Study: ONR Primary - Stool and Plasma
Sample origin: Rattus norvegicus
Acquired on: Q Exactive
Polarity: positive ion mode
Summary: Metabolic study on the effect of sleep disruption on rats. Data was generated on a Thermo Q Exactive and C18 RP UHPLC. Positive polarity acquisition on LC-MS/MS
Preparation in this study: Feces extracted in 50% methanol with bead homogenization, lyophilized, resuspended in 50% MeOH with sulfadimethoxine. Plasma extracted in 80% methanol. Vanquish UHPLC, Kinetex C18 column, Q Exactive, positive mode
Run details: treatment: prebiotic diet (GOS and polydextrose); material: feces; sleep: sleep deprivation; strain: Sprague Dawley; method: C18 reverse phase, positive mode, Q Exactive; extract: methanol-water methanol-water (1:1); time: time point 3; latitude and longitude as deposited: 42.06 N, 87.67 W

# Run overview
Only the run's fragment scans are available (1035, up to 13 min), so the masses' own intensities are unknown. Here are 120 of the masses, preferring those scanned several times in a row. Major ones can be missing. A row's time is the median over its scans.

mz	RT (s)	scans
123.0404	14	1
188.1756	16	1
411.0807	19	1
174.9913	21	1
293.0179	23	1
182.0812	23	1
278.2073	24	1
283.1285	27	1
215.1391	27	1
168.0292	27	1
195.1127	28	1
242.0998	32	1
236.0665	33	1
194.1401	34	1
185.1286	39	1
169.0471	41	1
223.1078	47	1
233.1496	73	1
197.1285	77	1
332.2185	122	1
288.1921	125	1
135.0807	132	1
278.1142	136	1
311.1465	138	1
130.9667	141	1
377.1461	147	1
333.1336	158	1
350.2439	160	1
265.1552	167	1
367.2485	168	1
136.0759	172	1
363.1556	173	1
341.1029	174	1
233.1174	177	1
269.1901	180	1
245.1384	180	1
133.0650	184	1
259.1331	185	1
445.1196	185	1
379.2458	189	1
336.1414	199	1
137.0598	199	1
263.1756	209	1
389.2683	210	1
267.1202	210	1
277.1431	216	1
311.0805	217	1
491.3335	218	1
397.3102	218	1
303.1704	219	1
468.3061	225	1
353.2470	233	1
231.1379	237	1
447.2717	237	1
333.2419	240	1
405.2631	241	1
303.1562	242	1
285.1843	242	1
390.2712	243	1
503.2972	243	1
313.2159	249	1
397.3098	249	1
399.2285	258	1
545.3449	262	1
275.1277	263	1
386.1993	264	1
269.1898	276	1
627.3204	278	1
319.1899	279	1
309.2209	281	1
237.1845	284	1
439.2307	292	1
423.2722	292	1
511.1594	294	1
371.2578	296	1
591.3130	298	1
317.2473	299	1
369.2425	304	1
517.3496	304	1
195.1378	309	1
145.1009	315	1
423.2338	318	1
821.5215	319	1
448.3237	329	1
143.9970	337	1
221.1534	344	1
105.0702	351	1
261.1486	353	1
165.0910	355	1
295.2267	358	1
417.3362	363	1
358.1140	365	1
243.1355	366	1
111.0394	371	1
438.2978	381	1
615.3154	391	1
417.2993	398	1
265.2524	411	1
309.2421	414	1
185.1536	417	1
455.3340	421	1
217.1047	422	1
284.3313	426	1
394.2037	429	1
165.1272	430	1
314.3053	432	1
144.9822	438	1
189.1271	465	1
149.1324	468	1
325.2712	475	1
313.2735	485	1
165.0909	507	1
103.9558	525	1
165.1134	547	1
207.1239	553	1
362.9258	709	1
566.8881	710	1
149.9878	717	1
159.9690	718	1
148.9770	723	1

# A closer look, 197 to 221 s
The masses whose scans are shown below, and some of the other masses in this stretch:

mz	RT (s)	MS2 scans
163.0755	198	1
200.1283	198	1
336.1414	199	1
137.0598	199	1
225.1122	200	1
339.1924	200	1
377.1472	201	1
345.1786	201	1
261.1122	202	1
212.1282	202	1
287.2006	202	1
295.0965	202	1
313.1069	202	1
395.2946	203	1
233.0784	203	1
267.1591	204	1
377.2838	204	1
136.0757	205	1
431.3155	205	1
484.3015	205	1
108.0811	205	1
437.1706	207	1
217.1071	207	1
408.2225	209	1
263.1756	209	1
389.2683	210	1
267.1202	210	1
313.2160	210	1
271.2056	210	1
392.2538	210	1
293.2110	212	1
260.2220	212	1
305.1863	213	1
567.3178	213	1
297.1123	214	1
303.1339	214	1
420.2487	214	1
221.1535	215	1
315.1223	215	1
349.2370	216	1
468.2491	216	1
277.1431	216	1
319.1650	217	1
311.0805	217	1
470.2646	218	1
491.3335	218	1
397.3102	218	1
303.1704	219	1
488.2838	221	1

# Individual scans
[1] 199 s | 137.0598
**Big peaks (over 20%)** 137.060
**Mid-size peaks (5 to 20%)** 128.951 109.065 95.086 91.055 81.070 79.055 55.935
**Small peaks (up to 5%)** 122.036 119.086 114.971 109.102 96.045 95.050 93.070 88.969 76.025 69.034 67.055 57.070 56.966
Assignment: Composition C8H9O2+; not identified further. Estimated probability 1.00.
Annotated peaks:
  67.055: C5H7+ loss of C3H2O2
  69.034: C4H5O+ loss of C4H4O
  79.055: C6H7+ loss of C2H2O2
  81.070: C6H9+ loss of C2O2
  91.055: C7H7+ loss of CH2O2
  93.070: C7H9+ loss of CO2
  95.050: C6H7O+ loss of C2H2O
  109.065: C7H9O+ loss of CO
  122.036: C7H6O2+•
  137.060: precursor

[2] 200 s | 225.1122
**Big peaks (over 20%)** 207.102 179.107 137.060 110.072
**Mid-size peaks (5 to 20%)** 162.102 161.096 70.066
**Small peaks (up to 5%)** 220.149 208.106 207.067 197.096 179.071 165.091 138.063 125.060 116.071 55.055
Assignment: Likely formula C12H16O4 ([M+H]+, ion C12H17O4+). Estimated probability 1.00.
Annotated peaks:
  137.060: C8H9O2+ loss of C4H8O2
  161.096: C11H13O+ loss of CH2O2 + H2O
  179.107: C11H15O2+ loss of CH2O2
  207.102: C12H15O3+ loss of H2O

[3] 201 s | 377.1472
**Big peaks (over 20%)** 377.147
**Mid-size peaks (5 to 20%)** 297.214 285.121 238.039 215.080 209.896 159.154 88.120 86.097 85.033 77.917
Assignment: Best ion formula, uncertain: C20H22N2NaO4+.

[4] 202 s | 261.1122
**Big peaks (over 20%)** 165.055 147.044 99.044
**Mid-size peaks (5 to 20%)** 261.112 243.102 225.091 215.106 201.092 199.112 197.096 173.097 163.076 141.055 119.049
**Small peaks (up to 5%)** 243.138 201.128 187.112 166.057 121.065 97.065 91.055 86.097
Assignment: Composition C15H17O4+; not identified further. Estimated probability 1.00.
Annotated peaks:
  99.044: C5H7O2+
  119.049: C8H7O+
  141.055: C7H9O3+
  147.044: C9H7O2+
  163.076: C10H11O2+ loss of C5H6O2
  165.055: C9H9O3+ loss of C6H8O
  173.097: C12H13O+ loss of C3H4O3
  197.096: C14H13O+ loss of CH2O2 + H2O
  199.112: C14H15O+ loss of CH2O3
  201.092: C13H13O2+ loss of C2H4O2
  215.106: C14H15O2+ loss of CH2O2
  225.091: C15H13O2+ loss of 2 H2O
  243.102: C15H15O3+ loss of H2O
  261.112: precursor

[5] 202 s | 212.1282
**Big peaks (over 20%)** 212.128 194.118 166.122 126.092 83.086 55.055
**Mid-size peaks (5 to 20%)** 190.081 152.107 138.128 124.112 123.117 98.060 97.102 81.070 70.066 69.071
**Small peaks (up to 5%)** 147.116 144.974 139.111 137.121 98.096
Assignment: Composition C11H18NO3+; not identified further. Estimated probability 1.00.
Annotated peaks:
  55.055: C4H7+
  69.071: C5H9+
  70.066: C4H8N+
  81.070: C6H9+
  83.086: C6H11+
  97.102: C7H13+
  98.060: C5H8NO+
  123.117: C9H15+ loss of C2H3NO3
  124.112: C8H14N+ loss of C3H4O3
  126.092: C7H12NO+ loss of C4H6O2
  138.128: C9H16N+ loss of C2H2O3
  152.107: C9H14NO+ loss of C2H4O2
  166.122: C10H16NO+ loss of CH2O2
  194.118: C11H16NO2+ loss of H2O
  212.128: precursor

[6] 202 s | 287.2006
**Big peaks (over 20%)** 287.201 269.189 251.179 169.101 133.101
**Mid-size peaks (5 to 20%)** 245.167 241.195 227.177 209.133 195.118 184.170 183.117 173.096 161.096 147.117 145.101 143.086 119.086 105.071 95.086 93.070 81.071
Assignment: Composition C19H27O2+; not identified further. Estimated probability 1.00.
Annotated peaks:
  81.071: C6H9+
  93.070: C7H9+
  95.086: C7H11+
  105.071: C8H9+
  119.086: C9H11+
  133.101: C10H13+
  143.086: C11H11+
  145.101: C11H13+
  147.117: C11H15+
  161.096: C11H13O+
  169.101: C13H13+
  173.096: C12H13O+
  183.117: C14H15+
  209.133: C16H17+
  241.195: C18H25+ loss of CH2O2
  251.179: C19H23+ loss of 2 H2O
  269.189: C19H25O+ loss of H2O
  287.201: precursor

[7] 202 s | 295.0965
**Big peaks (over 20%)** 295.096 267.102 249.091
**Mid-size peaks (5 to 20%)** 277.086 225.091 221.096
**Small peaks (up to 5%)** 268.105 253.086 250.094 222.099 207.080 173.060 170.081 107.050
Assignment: Composition C18H15O4+; not identified further. Estimated probability 1.00.
Annotated peaks:
  107.050: C7H7O+
  207.080: C15H11O+ loss of C3H4O3
  221.096: C16H13O+ loss of C2H2O3
  225.091: C15H13O2+ loss of C3H2O2
  249.091: C17H13O2+ loss of CH2O2
  253.086: C16H13O3+ loss of C2H2O
  267.102: C17H15O3+ loss of CO
  277.086: C18H13O3+ loss of H2O
  295.096: precursor

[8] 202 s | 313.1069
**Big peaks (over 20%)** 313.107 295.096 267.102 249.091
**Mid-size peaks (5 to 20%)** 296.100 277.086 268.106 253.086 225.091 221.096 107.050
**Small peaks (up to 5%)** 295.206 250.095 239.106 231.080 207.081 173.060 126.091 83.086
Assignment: Likely formula C18H16O5 ([M+H]+, ion C18H17O5+). Estimated probability 0.88.
Annotated peaks:
  107.050: C7H7O+
  207.081: C15H11O+
  221.096: C16H13O+ loss of C2H4O4
  225.091: C15H13O2+ loss of C3H4O3
  249.091: C17H13O2+ loss of CH2O2 + H2O
  253.086: C16H13O3+ loss of C2H4O2
  267.102: C17H15O3+ loss of CH2O2
  277.086: C18H13O3+ loss of 2 H2O
  295.096: C18H15O4+ loss of H2O
  313.107: precursor

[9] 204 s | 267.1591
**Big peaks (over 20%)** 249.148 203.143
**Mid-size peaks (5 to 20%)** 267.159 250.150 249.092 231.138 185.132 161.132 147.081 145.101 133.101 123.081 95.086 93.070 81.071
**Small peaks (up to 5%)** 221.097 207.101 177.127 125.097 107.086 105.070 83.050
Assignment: Likely formula C15H22O4 ([M+H]+, ion C15H23O4+). Estimated probability 0.91.
Annotated peaks:
  81.071: C6H9+
  83.050: C5H7O+
  93.070: C7H9+
  95.086: C7H11+
  105.070: C8H9+
  107.086: C8H11+
  123.081: C8H11O+
  125.097: C8H13O+
  133.101: C10H13+
  145.101: C11H13+
  147.081: C10H11O+
  161.132: C12H17+
  177.127: C12H17O+ loss of C3H6O3
  185.132: C14H17+
  203.143: C14H19O+ loss of CH2O2 + H2O
  207.101: C12H15O3+ loss of C3H8O
  231.138: C15H19O2+ loss of 2 H2O
  249.148: C15H21O3+ loss of H2O
  267.159: precursor

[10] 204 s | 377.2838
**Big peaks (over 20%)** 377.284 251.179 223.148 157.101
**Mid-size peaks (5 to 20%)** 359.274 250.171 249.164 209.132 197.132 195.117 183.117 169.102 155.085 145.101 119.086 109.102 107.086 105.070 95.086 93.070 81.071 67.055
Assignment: Composition C27H37O+; not identified further. Estimated probability 0.92.
Annotated peaks:
  67.055: C5H7+
  81.071: C6H9+
  93.070: C7H9+
  95.086: C7H11+
  105.070: C8H9+
  107.086: C8H11+
  109.102: C8H13+
  119.086: C9H11+
  145.101: C11H13+
  155.085: C12H11+
  157.101: C12H13+
  169.102: C13H13+
  183.117: C14H15+
  195.117: C15H15+
  197.132: C15H17+
  209.132: C16H17+
  223.148: C17H19+
  249.164: C19H21+
  251.179: C19H23+
  359.274: C27H35+ loss of H2O
  377.284: precursor

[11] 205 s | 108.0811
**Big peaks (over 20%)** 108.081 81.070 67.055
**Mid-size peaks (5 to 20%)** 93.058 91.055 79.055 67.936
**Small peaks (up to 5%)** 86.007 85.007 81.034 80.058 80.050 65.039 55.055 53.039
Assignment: Composition C7H10N+; not identified further. Estimated probability 1.00.
Annotated peaks:
  55.055: C4H7+ loss of C3H3N
  65.039: C5H5+ loss of C2H5N
  67.055: C5H7+ loss of C2H3N
  79.055: C6H7+ loss of CH3N
  81.070: C6H9+ loss of HCN
  91.055: C7H7+ loss of NH3
  93.058: C6H7N+•
  108.081: precursor

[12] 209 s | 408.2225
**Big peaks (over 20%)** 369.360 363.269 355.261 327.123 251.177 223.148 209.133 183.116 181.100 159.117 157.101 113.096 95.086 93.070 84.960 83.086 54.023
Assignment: Fragments with one fitting formula: 159.117 C12H15+, 157.101 C12H13+, 113.096 C7H13O+, 95.086 C7H11+, 93.070 C7H9+, 83.086 C6H11+.

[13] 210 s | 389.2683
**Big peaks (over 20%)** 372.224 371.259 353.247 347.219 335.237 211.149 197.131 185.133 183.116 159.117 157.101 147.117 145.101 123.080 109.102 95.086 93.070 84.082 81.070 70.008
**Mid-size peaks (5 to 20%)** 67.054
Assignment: Precursor ion composition C24H37O4+; no structure assigned.
Annotated peaks:
  67.054: C5H7+
  81.070: C6H9+
  93.070: C7H9+
  95.086: C7H11+
  109.102: C8H13+
  123.080: C8H11O+
  145.101: C11H13+
  147.117: C11H15+
  157.101: C12H13+
  159.117: C12H15+
  185.133: C14H17+
  211.149: C16H19+
  335.237: C24H31O+ loss of 3 H2O
  353.247: C24H33O2+ loss of 2 H2O
  371.259: C24H35O3+ loss of H2O

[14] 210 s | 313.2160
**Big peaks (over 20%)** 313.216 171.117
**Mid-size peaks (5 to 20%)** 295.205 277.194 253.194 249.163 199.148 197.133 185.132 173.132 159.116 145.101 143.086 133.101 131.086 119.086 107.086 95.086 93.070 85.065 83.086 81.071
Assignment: Composition C21H29O2+; not identified further. Estimated probability 1.00.
Annotated peaks:
  81.071: C6H9+
  83.086: C6H11+
  85.065: C5H9O+
  93.070: C7H9+
  95.086: C7H11+
  107.086: C8H11+
  119.086: C9H11+
  131.086: C10H11+
  133.101: C10H13+
  143.086: C11H11+
  145.101: C11H13+
  159.116: C12H15+
  171.117: C13H15+
  173.132: C13H17+
  185.132: C14H17+
  197.133: C15H17+
  199.148: C15H19+
  249.163: C19H21+
  295.205: C21H27O+ loss of H2O
  313.216: precursor

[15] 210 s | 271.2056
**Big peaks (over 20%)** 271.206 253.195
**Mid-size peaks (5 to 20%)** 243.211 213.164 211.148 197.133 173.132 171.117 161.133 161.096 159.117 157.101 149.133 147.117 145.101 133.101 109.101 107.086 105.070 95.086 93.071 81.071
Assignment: Composition C19H27O+; not identified further. Estimated probability 1.00. Class: Steroids and steroid derivatives.
Annotated peaks:
  81.071: C6H9+
  93.071: C7H9+
  95.086: C7H11+
  105.070: C8H9+
  107.086: C8H11+
  109.101: C8H13+
  133.101: C10H13+
  145.101: C11H13+
  147.117: C11H15+
  149.133: C11H17+
  157.101: C12H13+
  159.117: C12H15+
  161.096: C11H13O+
  161.133: C12H17+
  171.117: C13H15+
  173.132: C13H17+ loss of C6H10O
  197.133: C15H17+ loss of C4H10O
  211.148: C16H19+ loss of C3H8O
  213.164: C16H21+ loss of C3H6O
  243.211: C18H27+ loss of CO
  253.195: C19H25+ loss of H2O
  271.206: precursor

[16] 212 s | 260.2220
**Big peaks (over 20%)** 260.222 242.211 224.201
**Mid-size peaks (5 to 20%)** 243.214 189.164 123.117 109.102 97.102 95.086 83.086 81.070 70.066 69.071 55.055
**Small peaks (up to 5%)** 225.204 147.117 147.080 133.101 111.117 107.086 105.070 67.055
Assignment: Likely formula C14H29NO3 ([M+H]+, ion C14H30NO3+). Estimated probability 0.99. Class: Fatty Acyls.
Annotated peaks:
  55.055: C4H7+
  69.071: C5H9+
  70.066: C4H8N+
  81.070: C6H9+
  83.086: C6H11+
  95.086: C7H11+
  97.102: C7H13+
  109.102: C8H13+
  123.117: C9H15+
  189.164: C14H21+
  224.201: C14H26NO+ loss of 2 H2O
  242.211: C14H28NO2+ loss of H2O
  260.222: precursor

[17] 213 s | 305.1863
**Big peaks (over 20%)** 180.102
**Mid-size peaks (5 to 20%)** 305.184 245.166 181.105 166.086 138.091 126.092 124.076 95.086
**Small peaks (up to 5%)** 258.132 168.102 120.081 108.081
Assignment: Composition C17H25N2O3+; not identified further. Estimated probability 0.98.
Annotated peaks:
  95.086: C7H11+
  124.076: C7H10NO+
  126.092: C7H12NO+
  138.091: C8H12NO+
  166.086: C9H12NO2+
  180.102: C10H14NO2+
  245.166: C15H21N2O+ loss of C2H4O2
  305.184: precursor

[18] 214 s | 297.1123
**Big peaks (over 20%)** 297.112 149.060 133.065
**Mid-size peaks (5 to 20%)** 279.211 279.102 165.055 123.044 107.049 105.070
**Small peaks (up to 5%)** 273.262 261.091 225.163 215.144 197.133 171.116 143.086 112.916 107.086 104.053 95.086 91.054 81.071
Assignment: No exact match. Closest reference: Enterolactone, O=C1OCC(Cc2cccc(O)c2)C1Cc1cccc(O)c1 ([M+H-H2O]+ 281.1172), shifted by +15.9949 (+O). That gives C18H17O4+. Treat the relationship as a lead only.
Annotated peaks:
  81.071: C6H9+
  95.086: C7H11+
  105.070: C8H9+
  107.049: C7H7O+
  123.044: C7H7O2+
  133.065: C9H9O+
  149.060: C9H9O2+
  165.055: C9H9O3+
  261.091: C18H13O2+ loss of 2 H2O
  279.102: C18H15O3+ loss of H2O
  297.112: precursor

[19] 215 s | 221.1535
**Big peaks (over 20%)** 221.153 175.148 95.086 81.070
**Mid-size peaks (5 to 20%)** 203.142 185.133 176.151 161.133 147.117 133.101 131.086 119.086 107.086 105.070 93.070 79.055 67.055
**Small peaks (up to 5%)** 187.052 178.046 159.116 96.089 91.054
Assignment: Composition C14H21O2+; not identified further. Estimated probability 1.00.
Chance of each structure:
  1-oxacyclopentadeca-7,10,13-trien-2-one, O=C1CCCCC=CCC=CCC=CCO1 as [M+H]+: 6%
  1a,1b-dihomo-jasmonic acid, CCC=CCC1C(=O)CCC1CCCC(=O)O as [M+H-H2O]+: 6%
  C=C1CCC=C(C)CCC2CC(=O)OCC12 as [M+H]+: 3%
  none of these: 85%
Annotated peaks:
  67.055: C5H7+
  79.055: C6H7+
  81.070: C6H9+
  93.070: C7H9+
  95.086: C7H11+
  105.070: C8H9+
  107.086: C8H11+
  119.086: C9H11+
  131.086: C10H11+ loss of C4H10O2
  133.101: C10H13+ loss of C4H8O2
  147.117: C11H15+ loss of C3H6O2
  161.133: C12H17+ loss of C2H4O2
  175.148: C13H19+ loss of CH2O2
  185.133: C14H17+ loss of 2 H2O
  203.142: C14H19O+ loss of H2O
  221.153: precursor

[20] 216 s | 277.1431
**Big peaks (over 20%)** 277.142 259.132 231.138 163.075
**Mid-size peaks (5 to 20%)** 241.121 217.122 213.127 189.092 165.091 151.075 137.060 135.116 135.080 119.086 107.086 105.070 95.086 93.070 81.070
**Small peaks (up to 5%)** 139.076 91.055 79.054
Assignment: Composition C16H21O4+; not identified further. Estimated probability 1.00.
Annotated peaks:
  79.054: C6H7+
  81.070: C6H9+
  91.055: C7H7+
  93.070: C7H9+
  95.086: C7H11+
  105.070: C8H9+
  107.086: C8H11+
  119.086: C9H11+
  135.080: C9H11O+
  135.116: C10H15+
  137.060: C8H9O2+
  139.076: C8H11O2+
  151.075: C9H11O2+
  163.075: C10H11O2+
  165.091: C10H13O2+
  189.092: C12H13O2+ loss of C4H8O2
  213.127: C15H17O+ loss of CH2O2 + H2O
  217.122: C14H17O2+ loss of C2H4O2
  231.138: C15H19O2+ loss of CH2O2
  259.132: C16H19O3+ loss of H2O
  277.142: precursor

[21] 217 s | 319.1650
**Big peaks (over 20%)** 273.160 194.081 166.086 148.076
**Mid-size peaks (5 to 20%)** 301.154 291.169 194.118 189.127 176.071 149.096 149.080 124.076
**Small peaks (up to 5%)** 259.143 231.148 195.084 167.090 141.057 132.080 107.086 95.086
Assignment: Likely formula C17H22N2O4 ([M+H]+, ion C17H23N2O4+). Estimated probability 0.94.
Annotated peaks:
  124.076: C7H10NO+
  148.076: C9H10NO+
  149.096: C10H13O+
  166.086: C9H12NO2+
  176.071: C10H10NO2+
  189.127: C13H17O+
  194.081: C10H12NO3+
  194.118: C11H16NO2+
  273.160: C16H21N2O2+ loss of CH2O2
  301.154: C17H21N2O3+ loss of H2O

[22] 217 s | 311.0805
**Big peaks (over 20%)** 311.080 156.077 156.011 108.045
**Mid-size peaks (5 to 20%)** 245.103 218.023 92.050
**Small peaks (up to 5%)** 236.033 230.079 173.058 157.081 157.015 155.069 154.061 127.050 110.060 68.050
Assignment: Sulfadimethoxine, C12H14N4O4S, [M+H]+, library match (level 2). SMILES COc1cc(NS(=O)(=O)c2ccc(N)cc2)nc(OC)n1 Alternative with the same formula: Sulfadoxine (COc1ncnc(NS(=O)(=O)c2ccc(N)cc2)c1OC).
Annotated peaks:
  92.050: C6H6N+
  108.045: C6H6NO+
  110.060: C6H8NO+
  127.050: C5H7N2O2+
  154.061: C6H8N3O2+
  156.011: C6H6NO2S+
  156.077: C6H10N3O2+
  218.023: C6H8N3O4S+ loss of C6H7N
  245.103: C12H13N4O2+ loss of H2O2S
  311.080: precursor

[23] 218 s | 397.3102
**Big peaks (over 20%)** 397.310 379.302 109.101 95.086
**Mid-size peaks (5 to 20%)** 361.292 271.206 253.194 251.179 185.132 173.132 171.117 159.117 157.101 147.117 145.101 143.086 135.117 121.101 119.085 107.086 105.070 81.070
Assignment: Composition C27H41O2+; not identified further. Estimated probability 1.00.
Annotated peaks:
  81.070: C6H9+
  95.086: C7H11+
  105.070: C8H9+
  107.086: C8H11+
  109.101: C8H13+
  119.085: C9H11+
  121.101: C9H13+
  135.117: C10H15+
  143.086: C11H11+
  145.101: C11H13+
  147.117: C11H15+
  157.101: C12H13+
  159.117: C12H15+
  171.117: C13H15+
  251.179: C19H23+
  271.206: C19H27O+
  397.310: precursor

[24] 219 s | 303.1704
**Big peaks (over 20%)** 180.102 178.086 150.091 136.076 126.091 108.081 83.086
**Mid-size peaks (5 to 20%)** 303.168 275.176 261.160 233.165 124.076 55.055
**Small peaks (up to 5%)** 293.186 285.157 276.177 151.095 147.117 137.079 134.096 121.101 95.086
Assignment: Composition C17H23N2O3+; not identified further. Estimated probability 0.99.
Annotated peaks:
  55.055: C4H7+
  83.086: C6H11+
  108.081: C7H10N+
  124.076: C7H10NO+
  126.091: C7H12NO+
  136.076: C8H10NO+
  150.091: C9H12NO+
  178.086: C10H12NO2+
  180.102: C10H14NO2+
  233.165: C14H21N2O+ loss of C3H2O2
  261.160: C15H21N2O2+ loss of C2H2O
  275.176: C16H23N2O2+ loss of CO
  303.168: precursor

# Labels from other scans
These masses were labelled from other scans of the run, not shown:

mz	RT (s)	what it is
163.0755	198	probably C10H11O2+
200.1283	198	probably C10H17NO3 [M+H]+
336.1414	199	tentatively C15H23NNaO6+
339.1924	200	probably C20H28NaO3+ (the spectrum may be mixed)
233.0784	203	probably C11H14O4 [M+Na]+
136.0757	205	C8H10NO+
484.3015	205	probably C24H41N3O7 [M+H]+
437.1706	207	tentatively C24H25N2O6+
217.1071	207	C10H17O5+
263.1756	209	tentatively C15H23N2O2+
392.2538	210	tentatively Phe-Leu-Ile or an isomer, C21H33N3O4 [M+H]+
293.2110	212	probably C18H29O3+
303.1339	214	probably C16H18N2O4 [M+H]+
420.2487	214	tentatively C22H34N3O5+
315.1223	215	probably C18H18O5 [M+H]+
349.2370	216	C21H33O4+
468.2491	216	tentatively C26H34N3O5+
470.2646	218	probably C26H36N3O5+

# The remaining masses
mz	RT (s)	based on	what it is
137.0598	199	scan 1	C8H9O2+
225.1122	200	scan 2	probably C12H16O4 [M+H]+
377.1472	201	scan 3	tentatively C20H22N2NaO4+
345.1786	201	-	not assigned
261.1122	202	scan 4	C15H17O4+
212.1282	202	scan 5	C11H18NO3+
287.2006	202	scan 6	C19H27O2+
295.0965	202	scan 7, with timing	probably [M+H-H2O]+ of the molecule that gives 313.1069 (C18H16O5)
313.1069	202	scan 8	probably C18H16O5 [M+H]+
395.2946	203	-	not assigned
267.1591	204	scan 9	probably C15H22O4 [M+H]+
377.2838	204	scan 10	C27H37O+
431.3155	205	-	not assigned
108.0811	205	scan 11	C7H10N+
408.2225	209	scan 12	not assigned
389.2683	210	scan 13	C24H37O4+
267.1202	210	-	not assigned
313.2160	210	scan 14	C21H29O2+
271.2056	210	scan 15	C19H27O+
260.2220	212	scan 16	probably C14H29NO3 [M+H]+
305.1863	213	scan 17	C17H25N2O3+
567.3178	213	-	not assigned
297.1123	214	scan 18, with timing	probably [M+H-H2O]+ of the molecule that gives 315.1223 (C18H18O5)
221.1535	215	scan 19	C14H21O2+
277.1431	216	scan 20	C16H21O4+
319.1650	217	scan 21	probably C17H22N2O4 [M+H]+
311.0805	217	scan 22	putatively Sulfadimethoxine or an isomer, C12H14N4O4S [M+H]+, often an added standard
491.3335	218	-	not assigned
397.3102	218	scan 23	C27H41O2+
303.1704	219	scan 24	C17H23N2O3+
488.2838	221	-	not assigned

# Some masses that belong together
- At 202 s, 2 masses probably come from one molecule, C18H16O5: 313.1069 [M+H]+ and 295.0965 [M+H-H2O]+.
- At 215 s, 2 masses probably come from one molecule, C18H18O5: 315.1223 [M+H]+ and 297.1123 [M+H-H2O]+.